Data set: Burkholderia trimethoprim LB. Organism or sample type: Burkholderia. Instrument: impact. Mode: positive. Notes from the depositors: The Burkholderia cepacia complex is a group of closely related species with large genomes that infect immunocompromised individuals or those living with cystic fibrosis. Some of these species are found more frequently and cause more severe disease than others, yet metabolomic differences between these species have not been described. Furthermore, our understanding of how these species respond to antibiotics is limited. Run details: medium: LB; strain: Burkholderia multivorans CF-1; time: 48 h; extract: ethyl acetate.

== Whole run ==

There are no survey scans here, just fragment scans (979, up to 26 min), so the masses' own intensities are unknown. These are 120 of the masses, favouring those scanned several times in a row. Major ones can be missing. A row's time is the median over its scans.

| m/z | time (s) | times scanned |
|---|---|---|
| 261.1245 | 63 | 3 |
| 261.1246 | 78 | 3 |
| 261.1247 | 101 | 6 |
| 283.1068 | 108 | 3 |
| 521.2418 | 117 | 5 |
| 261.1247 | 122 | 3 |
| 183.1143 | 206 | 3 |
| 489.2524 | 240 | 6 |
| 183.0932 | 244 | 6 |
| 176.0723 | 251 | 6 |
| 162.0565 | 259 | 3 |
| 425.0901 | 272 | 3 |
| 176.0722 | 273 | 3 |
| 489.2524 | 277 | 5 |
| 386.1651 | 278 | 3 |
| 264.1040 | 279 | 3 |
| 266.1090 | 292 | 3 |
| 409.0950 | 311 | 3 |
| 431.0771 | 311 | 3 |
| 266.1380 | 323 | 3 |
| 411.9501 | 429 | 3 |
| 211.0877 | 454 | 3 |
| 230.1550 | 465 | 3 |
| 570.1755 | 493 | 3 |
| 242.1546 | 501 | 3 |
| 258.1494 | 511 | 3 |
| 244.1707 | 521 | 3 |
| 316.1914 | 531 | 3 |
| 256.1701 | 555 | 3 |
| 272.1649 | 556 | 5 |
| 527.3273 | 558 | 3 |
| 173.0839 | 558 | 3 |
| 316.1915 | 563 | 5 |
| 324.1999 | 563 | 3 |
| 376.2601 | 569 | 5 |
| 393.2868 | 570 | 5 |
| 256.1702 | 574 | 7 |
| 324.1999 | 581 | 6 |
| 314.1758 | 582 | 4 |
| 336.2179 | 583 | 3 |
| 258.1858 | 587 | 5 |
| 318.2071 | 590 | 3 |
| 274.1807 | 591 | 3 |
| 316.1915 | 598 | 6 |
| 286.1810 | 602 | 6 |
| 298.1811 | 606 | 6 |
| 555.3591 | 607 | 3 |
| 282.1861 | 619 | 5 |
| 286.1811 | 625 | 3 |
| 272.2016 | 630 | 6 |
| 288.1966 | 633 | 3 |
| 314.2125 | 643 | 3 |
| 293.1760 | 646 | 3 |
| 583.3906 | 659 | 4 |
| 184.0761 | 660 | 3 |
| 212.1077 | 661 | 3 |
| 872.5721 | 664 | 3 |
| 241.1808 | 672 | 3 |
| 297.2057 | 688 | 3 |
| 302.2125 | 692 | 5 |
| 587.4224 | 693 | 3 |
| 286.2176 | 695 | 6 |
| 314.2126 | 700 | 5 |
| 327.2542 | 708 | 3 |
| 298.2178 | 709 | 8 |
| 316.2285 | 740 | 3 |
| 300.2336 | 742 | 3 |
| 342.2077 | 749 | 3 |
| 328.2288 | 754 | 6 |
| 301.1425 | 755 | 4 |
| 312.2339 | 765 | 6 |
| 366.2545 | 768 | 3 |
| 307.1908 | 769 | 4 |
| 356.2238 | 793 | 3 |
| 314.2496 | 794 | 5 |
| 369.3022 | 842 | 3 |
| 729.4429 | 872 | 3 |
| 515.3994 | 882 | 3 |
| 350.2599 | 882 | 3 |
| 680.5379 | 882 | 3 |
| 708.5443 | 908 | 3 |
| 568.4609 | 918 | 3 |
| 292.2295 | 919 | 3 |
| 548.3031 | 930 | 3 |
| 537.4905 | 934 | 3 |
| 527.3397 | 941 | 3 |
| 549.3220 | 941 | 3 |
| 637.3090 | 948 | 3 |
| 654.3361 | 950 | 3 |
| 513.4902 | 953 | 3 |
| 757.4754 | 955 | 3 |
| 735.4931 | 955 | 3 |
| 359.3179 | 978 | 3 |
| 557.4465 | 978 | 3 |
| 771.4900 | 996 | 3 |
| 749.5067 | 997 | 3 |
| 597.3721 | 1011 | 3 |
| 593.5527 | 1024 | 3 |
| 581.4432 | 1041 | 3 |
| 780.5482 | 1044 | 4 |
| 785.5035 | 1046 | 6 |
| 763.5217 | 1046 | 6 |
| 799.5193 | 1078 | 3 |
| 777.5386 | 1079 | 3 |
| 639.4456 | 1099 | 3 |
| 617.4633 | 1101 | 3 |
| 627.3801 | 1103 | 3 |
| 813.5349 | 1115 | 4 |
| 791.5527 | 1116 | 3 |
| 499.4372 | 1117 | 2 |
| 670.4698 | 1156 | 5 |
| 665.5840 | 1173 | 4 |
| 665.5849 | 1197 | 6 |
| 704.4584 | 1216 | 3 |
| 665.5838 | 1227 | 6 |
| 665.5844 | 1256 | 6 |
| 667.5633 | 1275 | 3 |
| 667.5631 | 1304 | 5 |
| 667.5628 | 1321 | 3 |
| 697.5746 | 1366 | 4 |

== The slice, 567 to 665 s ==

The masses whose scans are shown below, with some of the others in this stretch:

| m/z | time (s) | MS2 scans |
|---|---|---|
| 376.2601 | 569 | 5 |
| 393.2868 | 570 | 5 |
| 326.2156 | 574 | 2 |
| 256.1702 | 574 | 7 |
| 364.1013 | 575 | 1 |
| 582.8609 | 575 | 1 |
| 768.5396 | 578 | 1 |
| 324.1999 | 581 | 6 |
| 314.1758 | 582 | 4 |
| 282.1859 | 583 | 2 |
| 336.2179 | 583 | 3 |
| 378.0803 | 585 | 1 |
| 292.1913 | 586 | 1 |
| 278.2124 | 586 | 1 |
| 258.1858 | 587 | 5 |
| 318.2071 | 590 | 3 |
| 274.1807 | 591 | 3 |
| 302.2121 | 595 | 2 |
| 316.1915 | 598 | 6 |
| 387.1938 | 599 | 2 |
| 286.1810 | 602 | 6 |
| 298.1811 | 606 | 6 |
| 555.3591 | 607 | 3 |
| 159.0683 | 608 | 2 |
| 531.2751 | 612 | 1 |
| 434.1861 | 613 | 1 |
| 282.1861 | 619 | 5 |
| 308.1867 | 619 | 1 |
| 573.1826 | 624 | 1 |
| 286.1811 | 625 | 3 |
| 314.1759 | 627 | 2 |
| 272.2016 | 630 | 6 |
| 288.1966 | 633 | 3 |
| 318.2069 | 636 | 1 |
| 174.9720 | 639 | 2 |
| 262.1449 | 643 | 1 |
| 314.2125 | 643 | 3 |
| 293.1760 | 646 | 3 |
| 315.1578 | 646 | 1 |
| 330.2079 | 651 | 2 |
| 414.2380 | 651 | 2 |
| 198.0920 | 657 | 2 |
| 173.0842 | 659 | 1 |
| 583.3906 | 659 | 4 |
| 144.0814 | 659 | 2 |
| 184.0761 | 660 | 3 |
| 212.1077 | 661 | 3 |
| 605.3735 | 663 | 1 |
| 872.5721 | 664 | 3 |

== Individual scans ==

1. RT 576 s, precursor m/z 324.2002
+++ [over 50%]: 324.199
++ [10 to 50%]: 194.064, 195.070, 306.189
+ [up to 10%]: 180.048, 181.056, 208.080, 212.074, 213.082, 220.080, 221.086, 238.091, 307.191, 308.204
Tentative composition C18H30NO2S+.
Fragment ions:
- 180.048 C9H10NOS+
- 194.064 C10H12NOS+
- 208.080 C11H14NOS+
- 212.074 C10H14NO2S+
- 238.091 C12H16NO2S+ (loss of C6H14)
- 306.189 C18H28NOS+ (loss of H2O)
- 324.199 C18H30NO2S+ (precursor)

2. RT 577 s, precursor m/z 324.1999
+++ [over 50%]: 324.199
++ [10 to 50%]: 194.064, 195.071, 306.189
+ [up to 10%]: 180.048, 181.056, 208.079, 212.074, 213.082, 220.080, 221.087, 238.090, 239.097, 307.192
Tentative composition C18H30NO2S+.
Fragment ions:
- 180.048 C9H10NOS+
- 194.064 C10H12NOS+
- 208.079 C11H14NOS+
- 212.074 C10H14NO2S+
- 238.090 C12H16NO2S+ (loss of C6H14)
- 306.189 C18H28NOS+ (loss of H2O)
- 324.199 C18H30NO2S+ (precursor)

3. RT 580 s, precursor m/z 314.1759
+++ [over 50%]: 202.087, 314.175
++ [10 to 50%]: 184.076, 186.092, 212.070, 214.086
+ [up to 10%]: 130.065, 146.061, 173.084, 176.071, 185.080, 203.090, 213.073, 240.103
Formula candidates: C19H24NO3+, score 0.81. Under C19H24NO3+: fragment formulas: 240.103 C15H14NO2+, 214.086 C13H12NO2+, 212.070 C13H10NO2+, 202.087 C12H12NO2+, 186.092 C12H12NO+, 184.076 C12H10NO+, 176.071 C10H10NO2+, 146.061 C9H8NO+, 130.065 C9H8N+. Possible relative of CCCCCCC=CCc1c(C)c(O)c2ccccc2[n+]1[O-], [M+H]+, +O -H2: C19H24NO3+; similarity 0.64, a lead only.

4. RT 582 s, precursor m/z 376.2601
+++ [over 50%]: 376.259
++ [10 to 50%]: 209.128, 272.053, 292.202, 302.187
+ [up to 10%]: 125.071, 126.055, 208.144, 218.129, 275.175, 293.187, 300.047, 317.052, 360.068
Tentative composition C21H34N3O3+. Class: Benzene and substituted derivatives.
Fragment ions:
- 125.071 C6H9N2O+
- 126.055 C6H8NO2+
- 208.144 C11H18N3O+
- 209.128 C11H17N2O2+
- 218.129 C12H16N3O+
- 275.175 C16H23N2O2+
- 292.202 C16H26N3O2+ (loss of C5H8O)
- 293.187 C16H25N2O3+ (loss of C5H9N)
- 302.187 C17H24N3O2+ (loss of C4H10O)
- 376.259 C21H34N3O3+ (precursor)

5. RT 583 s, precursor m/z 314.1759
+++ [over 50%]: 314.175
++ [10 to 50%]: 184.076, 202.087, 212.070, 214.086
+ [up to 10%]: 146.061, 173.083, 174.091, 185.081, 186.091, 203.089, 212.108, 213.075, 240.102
Formula candidates: C19H24NO3+, score 0.83. Under C19H24NO3+: peaks explained: 240.102 C15H14NO2+, 214.086 C13H12NO2+, 212.108 C14H14NO+, 212.070 C13H10NO2+, 202.087 C12H12NO2+, 186.091 C12H12NO+, 184.076 C12H10NO+, 174.091 C11H12NO+, 146.061 C9H8NO+. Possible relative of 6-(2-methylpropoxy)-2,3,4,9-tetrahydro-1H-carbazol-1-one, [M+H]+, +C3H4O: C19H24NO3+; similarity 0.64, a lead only.

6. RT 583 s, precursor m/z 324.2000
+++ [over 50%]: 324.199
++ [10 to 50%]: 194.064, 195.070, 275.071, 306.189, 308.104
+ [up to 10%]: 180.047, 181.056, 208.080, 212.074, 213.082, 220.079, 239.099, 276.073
Tentative composition C18H30NO2S+. This scan alone may not settle the call.
Fragment ions:
- 180.047 C9H10NOS+
- 194.064 C10H12NOS+
- 208.080 C11H14NOS+
- 212.074 C10H14NO2S+
- 306.189 C18H28NOS+ (loss of H2O)
- 324.199 C18H30NO2S+ (precursor)

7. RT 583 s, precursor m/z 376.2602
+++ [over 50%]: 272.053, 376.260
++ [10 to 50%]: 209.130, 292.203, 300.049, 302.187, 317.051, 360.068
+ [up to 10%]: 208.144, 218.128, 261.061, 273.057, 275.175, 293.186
Tentative composition C21H34N3O3+.

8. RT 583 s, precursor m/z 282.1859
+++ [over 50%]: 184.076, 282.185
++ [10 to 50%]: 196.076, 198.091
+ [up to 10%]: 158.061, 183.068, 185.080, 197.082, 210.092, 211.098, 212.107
Formula candidates: C19H24NO+, score 0.88. The first would be C19H23NO as [M+H]+. Under C19H24NO+: assigned product ions: 212.107 C14H14NO+, 210.092 C14H12NO+, 198.091 C13H12NO+, 196.076 C13H10NO+, 184.076 C12H10NO+, 158.061 C10H8NO+.

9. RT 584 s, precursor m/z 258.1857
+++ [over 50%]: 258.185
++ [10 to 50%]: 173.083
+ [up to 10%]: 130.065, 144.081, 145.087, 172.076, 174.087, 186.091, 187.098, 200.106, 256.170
Likely HMHQ, CCCCCCCc1[nH]c2ccccc2c(=O)c1C (C17H23NO, [M+H]+).
Possible structures for C17H23NO [M+H]+ (probability):
- HMHQ, CCCCCCCc1[nH]c2ccccc2c(=O)c1C: 0.83
- none of these: 0.17
Fragment ions:
- 144.081 C10H10N+
- 186.091 C12H12NO+ from *CCc1[nH]c2ccccc2c(=O)c1C
- 258.185 C17H24NO+ (precursor)

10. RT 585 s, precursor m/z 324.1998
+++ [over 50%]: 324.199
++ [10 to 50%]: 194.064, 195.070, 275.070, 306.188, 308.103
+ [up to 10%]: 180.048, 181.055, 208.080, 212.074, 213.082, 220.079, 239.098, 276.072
Tentative composition C18H30NO2S+. This scan alone may not settle the call.
Fragment ions:
- 180.048 C9H10NOS+
- 194.064 C10H12NOS+
- 208.080 C11H14NOS+
- 212.074 C10H14NO2S+
- 306.188 C18H28NOS+ (loss of H2O)
- 324.199 C18H30NO2S+ (precursor)

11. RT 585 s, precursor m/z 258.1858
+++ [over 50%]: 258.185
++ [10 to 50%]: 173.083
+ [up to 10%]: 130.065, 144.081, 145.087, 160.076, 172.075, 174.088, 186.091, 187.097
Likely HMHQ, CCCCCCCc1[nH]c2ccccc2c(=O)c1C (C17H23NO, [M+H]+). Class: Quinolines and derivatives.
Possible structures for C17H23NO [M+H]+ (probability):
- HMHQ, CCCCCCCc1[nH]c2ccccc2c(=O)c1C: 0.83
- none of these: 0.17
Fragment ions:
- 144.081 C10H10N+
- 186.091 C12H12NO+ from *CCc1[nH]c2ccccc2c(=O)c1C
- 258.185 C17H24NO+ (precursor)

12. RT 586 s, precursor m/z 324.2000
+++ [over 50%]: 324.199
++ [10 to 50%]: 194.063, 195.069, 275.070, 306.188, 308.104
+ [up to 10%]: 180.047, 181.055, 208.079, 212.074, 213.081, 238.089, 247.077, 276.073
Tentative composition C18H30NO2S+. This scan alone may not settle the call.
Fragment ions:
- 180.047 C9H10NOS+
- 194.063 C10H12NOS+
- 208.079 C11H14NOS+
- 212.074 C10H14NO2S+
- 238.089 C12H16NO2S+ (loss of C6H14)
- 306.188 C18H28NOS+ (loss of H2O)
- 324.199 C18H30NO2S+ (precursor)

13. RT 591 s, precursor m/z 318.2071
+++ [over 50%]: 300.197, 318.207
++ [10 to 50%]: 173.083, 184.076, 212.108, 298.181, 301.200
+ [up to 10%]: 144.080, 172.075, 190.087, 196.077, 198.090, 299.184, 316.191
Neutral losses: H2O to 300.197.

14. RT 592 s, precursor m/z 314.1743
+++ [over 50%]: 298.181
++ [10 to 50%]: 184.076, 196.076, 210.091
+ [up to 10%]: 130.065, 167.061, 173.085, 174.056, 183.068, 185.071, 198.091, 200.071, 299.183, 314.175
Tentative composition C19H24NO3+. This scan alone may not settle the call.

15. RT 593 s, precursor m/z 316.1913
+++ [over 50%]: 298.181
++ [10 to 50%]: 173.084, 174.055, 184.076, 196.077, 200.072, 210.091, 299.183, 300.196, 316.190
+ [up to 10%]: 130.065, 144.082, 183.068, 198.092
Likely formula C19H25NO3 ([M+H]+, ion C19H26NO3+).
Fragment ions:
- 130.065 C9H8N+
- 144.082 C10H10N+
- 174.055 C10H8NO2+
- 184.076 C12H10NO+
- 198.092 C13H12NO+
- 200.072 C12H10NO2+
- 298.181 C19H24NO2+ (loss of H2O)
- 316.190 C19H26NO3+ (precursor)

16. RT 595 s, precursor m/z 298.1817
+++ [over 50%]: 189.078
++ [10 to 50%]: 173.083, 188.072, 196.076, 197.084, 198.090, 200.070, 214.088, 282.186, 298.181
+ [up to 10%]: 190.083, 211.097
Reads as metal adduct ion.

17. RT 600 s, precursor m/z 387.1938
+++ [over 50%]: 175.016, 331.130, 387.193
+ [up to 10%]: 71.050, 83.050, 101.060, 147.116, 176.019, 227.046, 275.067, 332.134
Tentative composition C21H27N2O5+.
Fragment ions:
- 71.050 C4H7O+
- 83.050 C5H7O+
- 227.046 C12H7N2O3+
- 275.067 C13H11N2O5+
- 331.130 C17H19N2O5+ (loss of C4H8)
- 387.193 C21H27N2O5+ (precursor)

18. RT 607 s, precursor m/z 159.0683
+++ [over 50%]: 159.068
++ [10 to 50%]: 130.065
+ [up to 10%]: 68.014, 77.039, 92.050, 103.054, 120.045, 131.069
Unassigned.

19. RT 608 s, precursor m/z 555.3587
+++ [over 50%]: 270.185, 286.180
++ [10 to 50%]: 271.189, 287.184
Formula candidates: C30H51O9+, score 0.11.

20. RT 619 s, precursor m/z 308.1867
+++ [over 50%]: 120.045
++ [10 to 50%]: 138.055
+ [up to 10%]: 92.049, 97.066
Likely formula C17H25NO4 ([M+H]+, ion C17H26NO4+). This scan alone may not settle the call.
Possible structures for C17H25NO4 [M+H]+ (probability):
- O=C(CCCCCCCCCO)Nc1ccccc1C(=O)O (in silico): 0.12
- none of these: 0.88
Fragment ions:
- 92.049 C6H6N+
- 97.066 C6H9O+
- 120.045 C7H6NO+
- 138.055 C7H8NO2+

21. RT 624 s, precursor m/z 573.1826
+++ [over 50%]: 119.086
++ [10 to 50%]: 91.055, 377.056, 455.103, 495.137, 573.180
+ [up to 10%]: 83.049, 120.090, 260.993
Neutral losses: C6H6 to 495.137. Small ions: 119.086 C9H11+, 91.055 C7H7+. Commonly read as 91.055 (benzyl or tropylium), though other structures fit.

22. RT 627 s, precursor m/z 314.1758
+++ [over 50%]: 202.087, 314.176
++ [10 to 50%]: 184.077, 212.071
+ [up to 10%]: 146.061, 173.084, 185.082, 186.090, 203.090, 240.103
Formula candidates: C19H24NO3+, score 0.89. Under C19H24NO3+: fragment formulas: 240.103 C15H14NO2+, 212.071 C13H10NO2+, 202.087 C12H12NO2+, 186.090 C12H12NO+, 184.077 C12H10NO+, 146.061 C9H8NO+.

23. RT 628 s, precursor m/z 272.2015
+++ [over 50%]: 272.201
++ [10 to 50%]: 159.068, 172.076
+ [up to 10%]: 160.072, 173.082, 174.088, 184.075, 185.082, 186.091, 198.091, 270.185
[M+H]+ of C18H25NO; probably 2-Nonylquinolin-4(1h)-One, CCCCCCCCCc1cc(=O)c2ccccc2[nH]1 or a near isomer.
Possible structures for C18H25NO [M+H]+ (probability):
- 2-Nonylquinolin-4(1h)-One, CCCCCCCCCc1cc(=O)c2ccccc2[nH]1: 0.46
- 3-methyl-2-octyl-1H-quinolin-4-one, CCCCCCCCc1[nH]c2ccccc2c(=O)c1C: 0.04
- none of these: 0.50
Fragment ions:
- 172.076 C11H10NO+
- 186.091 C12H12NO+ (loss of C6H14)
- 272.201 C18H26NO+ (precursor)

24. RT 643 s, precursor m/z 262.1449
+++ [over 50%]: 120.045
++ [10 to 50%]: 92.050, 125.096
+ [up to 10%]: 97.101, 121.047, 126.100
Likely formula C15H19NO3 ([M+H]+, ion C15H20NO3+). Class: Benzene and substituted derivatives.
Fragment ions:
- 92.050 C6H6N+
- 120.045 C7H6NO+
- 125.096 C8H13O+

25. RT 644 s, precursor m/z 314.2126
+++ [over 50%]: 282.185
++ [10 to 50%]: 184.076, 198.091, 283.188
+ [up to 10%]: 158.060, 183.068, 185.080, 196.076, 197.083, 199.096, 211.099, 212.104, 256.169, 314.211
Neutral losses: CH4O to 282.185. Formula candidates: C20H28NO2+, score 0.71. The first would be C20H27NO2 as [M+H]+. Under C20H28NO2+: fragments: 282.185 C19H24NO+, 198.091 C13H12NO+, 184.076 C12H10NO+, 158.060 C10H8NO+.

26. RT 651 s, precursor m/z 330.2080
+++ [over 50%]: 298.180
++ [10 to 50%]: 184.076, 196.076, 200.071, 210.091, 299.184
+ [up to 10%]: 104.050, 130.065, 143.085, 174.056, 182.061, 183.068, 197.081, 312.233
Tentative composition C20H28NO3+.
Possible structures for C20H27NO3 [M+H]+ (probability):
- CCCCCCCCCc1[nH]c2ccccc2c(=O)c1C(=O)OC (in silico): 0.07
- CCCCCCCCCC(=O)c1c(C(=O)OC)[nH]c2ccccc12 (in silico): 0.05
- none of these: 0.88
Fragment ions:
- 104.050 C7H6N+
- 130.065 C9H8N+
- 143.085 C11H11+
- 174.056 C10H8NO2+
- 184.076 C12H10NO+
- 200.071 C12H10NO2+
- 298.180 C19H24NO2+ (loss of CH4O)

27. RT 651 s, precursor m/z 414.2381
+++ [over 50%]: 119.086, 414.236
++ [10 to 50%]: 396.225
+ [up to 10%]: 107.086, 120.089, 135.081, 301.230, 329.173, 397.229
Neutral losses: H2O to 396.225. Formula candidates: C23H32N3O4+, score 0.26; C21H33N3NaO4+, score 0.17.

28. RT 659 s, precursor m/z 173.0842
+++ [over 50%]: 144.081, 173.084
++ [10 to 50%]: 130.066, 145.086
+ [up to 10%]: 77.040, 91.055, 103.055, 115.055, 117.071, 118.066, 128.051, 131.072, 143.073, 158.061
Small ions: 144.081 C10H10N+, 130.066 C9H8N+, 118.066 C8H8N+, 117.071 C9H9+. Commonly read as 130.066 (indole methylene), though other structures fit.

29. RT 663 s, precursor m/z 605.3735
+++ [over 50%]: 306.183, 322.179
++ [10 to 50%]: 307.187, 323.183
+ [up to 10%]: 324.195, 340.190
Formula candidates: C33H54N2O6P+, score 0.08.

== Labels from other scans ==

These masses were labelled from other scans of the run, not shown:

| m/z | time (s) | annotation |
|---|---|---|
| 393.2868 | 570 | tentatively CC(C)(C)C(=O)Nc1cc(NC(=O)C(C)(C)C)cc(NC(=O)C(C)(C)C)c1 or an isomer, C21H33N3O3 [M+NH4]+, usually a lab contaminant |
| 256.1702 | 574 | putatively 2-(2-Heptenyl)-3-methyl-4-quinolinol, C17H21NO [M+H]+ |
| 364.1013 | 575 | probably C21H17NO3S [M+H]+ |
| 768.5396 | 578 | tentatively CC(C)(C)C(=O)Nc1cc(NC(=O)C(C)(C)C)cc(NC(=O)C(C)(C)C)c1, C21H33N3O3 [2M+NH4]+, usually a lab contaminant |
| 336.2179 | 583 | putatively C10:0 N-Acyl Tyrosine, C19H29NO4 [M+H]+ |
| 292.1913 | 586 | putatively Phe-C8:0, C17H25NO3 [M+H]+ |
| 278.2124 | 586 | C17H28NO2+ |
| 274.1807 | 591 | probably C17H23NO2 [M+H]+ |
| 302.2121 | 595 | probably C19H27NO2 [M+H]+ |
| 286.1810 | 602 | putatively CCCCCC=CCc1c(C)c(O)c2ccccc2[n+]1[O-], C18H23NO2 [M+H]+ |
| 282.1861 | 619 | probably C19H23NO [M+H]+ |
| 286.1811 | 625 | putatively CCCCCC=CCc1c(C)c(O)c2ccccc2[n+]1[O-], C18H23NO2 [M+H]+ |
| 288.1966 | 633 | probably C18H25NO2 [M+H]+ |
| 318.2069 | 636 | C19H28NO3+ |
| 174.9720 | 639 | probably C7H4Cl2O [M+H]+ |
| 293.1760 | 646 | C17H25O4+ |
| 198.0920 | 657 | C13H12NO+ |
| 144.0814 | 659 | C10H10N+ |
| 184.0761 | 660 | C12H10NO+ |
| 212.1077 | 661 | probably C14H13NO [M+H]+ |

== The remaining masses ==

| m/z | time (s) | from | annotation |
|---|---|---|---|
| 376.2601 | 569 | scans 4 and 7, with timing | probably [M+H]+ of the molecule that gives 393.2868 (C21H33N3O3), usually a lab contaminant |
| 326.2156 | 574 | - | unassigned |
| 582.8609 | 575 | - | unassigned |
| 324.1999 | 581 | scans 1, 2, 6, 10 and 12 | tentatively C18H30NO2S+ |
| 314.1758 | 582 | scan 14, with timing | tentatively C19H24NO3+, though it may just be [M+Na]+ of the molecule that gives 292.1913 (putatively Phe-C8:0) |
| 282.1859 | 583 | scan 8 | unassigned |
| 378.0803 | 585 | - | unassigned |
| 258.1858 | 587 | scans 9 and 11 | likely HMHQ, C17H23NO [M+H]+ |
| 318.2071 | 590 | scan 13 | unassigned |
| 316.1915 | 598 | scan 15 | probably C19H25NO3 [M+H]+ |
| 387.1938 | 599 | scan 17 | tentatively C21H27N2O5+ |
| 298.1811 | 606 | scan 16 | probably a metal adduct ion |
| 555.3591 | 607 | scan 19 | unassigned |
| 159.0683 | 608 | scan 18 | unassigned |
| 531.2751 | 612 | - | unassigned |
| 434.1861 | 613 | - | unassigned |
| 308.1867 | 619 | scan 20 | probably C17H25NO4 [M+H]+ |
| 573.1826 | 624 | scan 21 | unassigned |
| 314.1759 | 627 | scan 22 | unassigned |
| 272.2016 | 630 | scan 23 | likely 2-Nonylquinolin-4(1h)-One or an isomer, C18H25NO [M+H]+ |
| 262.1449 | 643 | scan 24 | probably C15H19NO3 [M+H]+ |
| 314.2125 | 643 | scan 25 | unassigned |
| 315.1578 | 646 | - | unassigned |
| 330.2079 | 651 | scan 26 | tentatively C20H28NO3+ |
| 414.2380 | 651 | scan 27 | unassigned |
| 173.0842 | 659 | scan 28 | unassigned |
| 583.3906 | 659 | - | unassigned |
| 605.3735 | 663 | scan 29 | unassigned |
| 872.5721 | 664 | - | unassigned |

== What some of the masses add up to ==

- At 570 s, 2 masses probably come from one molecule, tentatively CC(C)(C)C(=O)Nc1cc(NC(=O)C(C)(C)C)cc(NC(=O)C(C)(C)C)c1 or an isomer (C21H33N3O3), usually a lab contaminant: 393.2868 [M+NH4]+ and 376.2601 [M+H]+.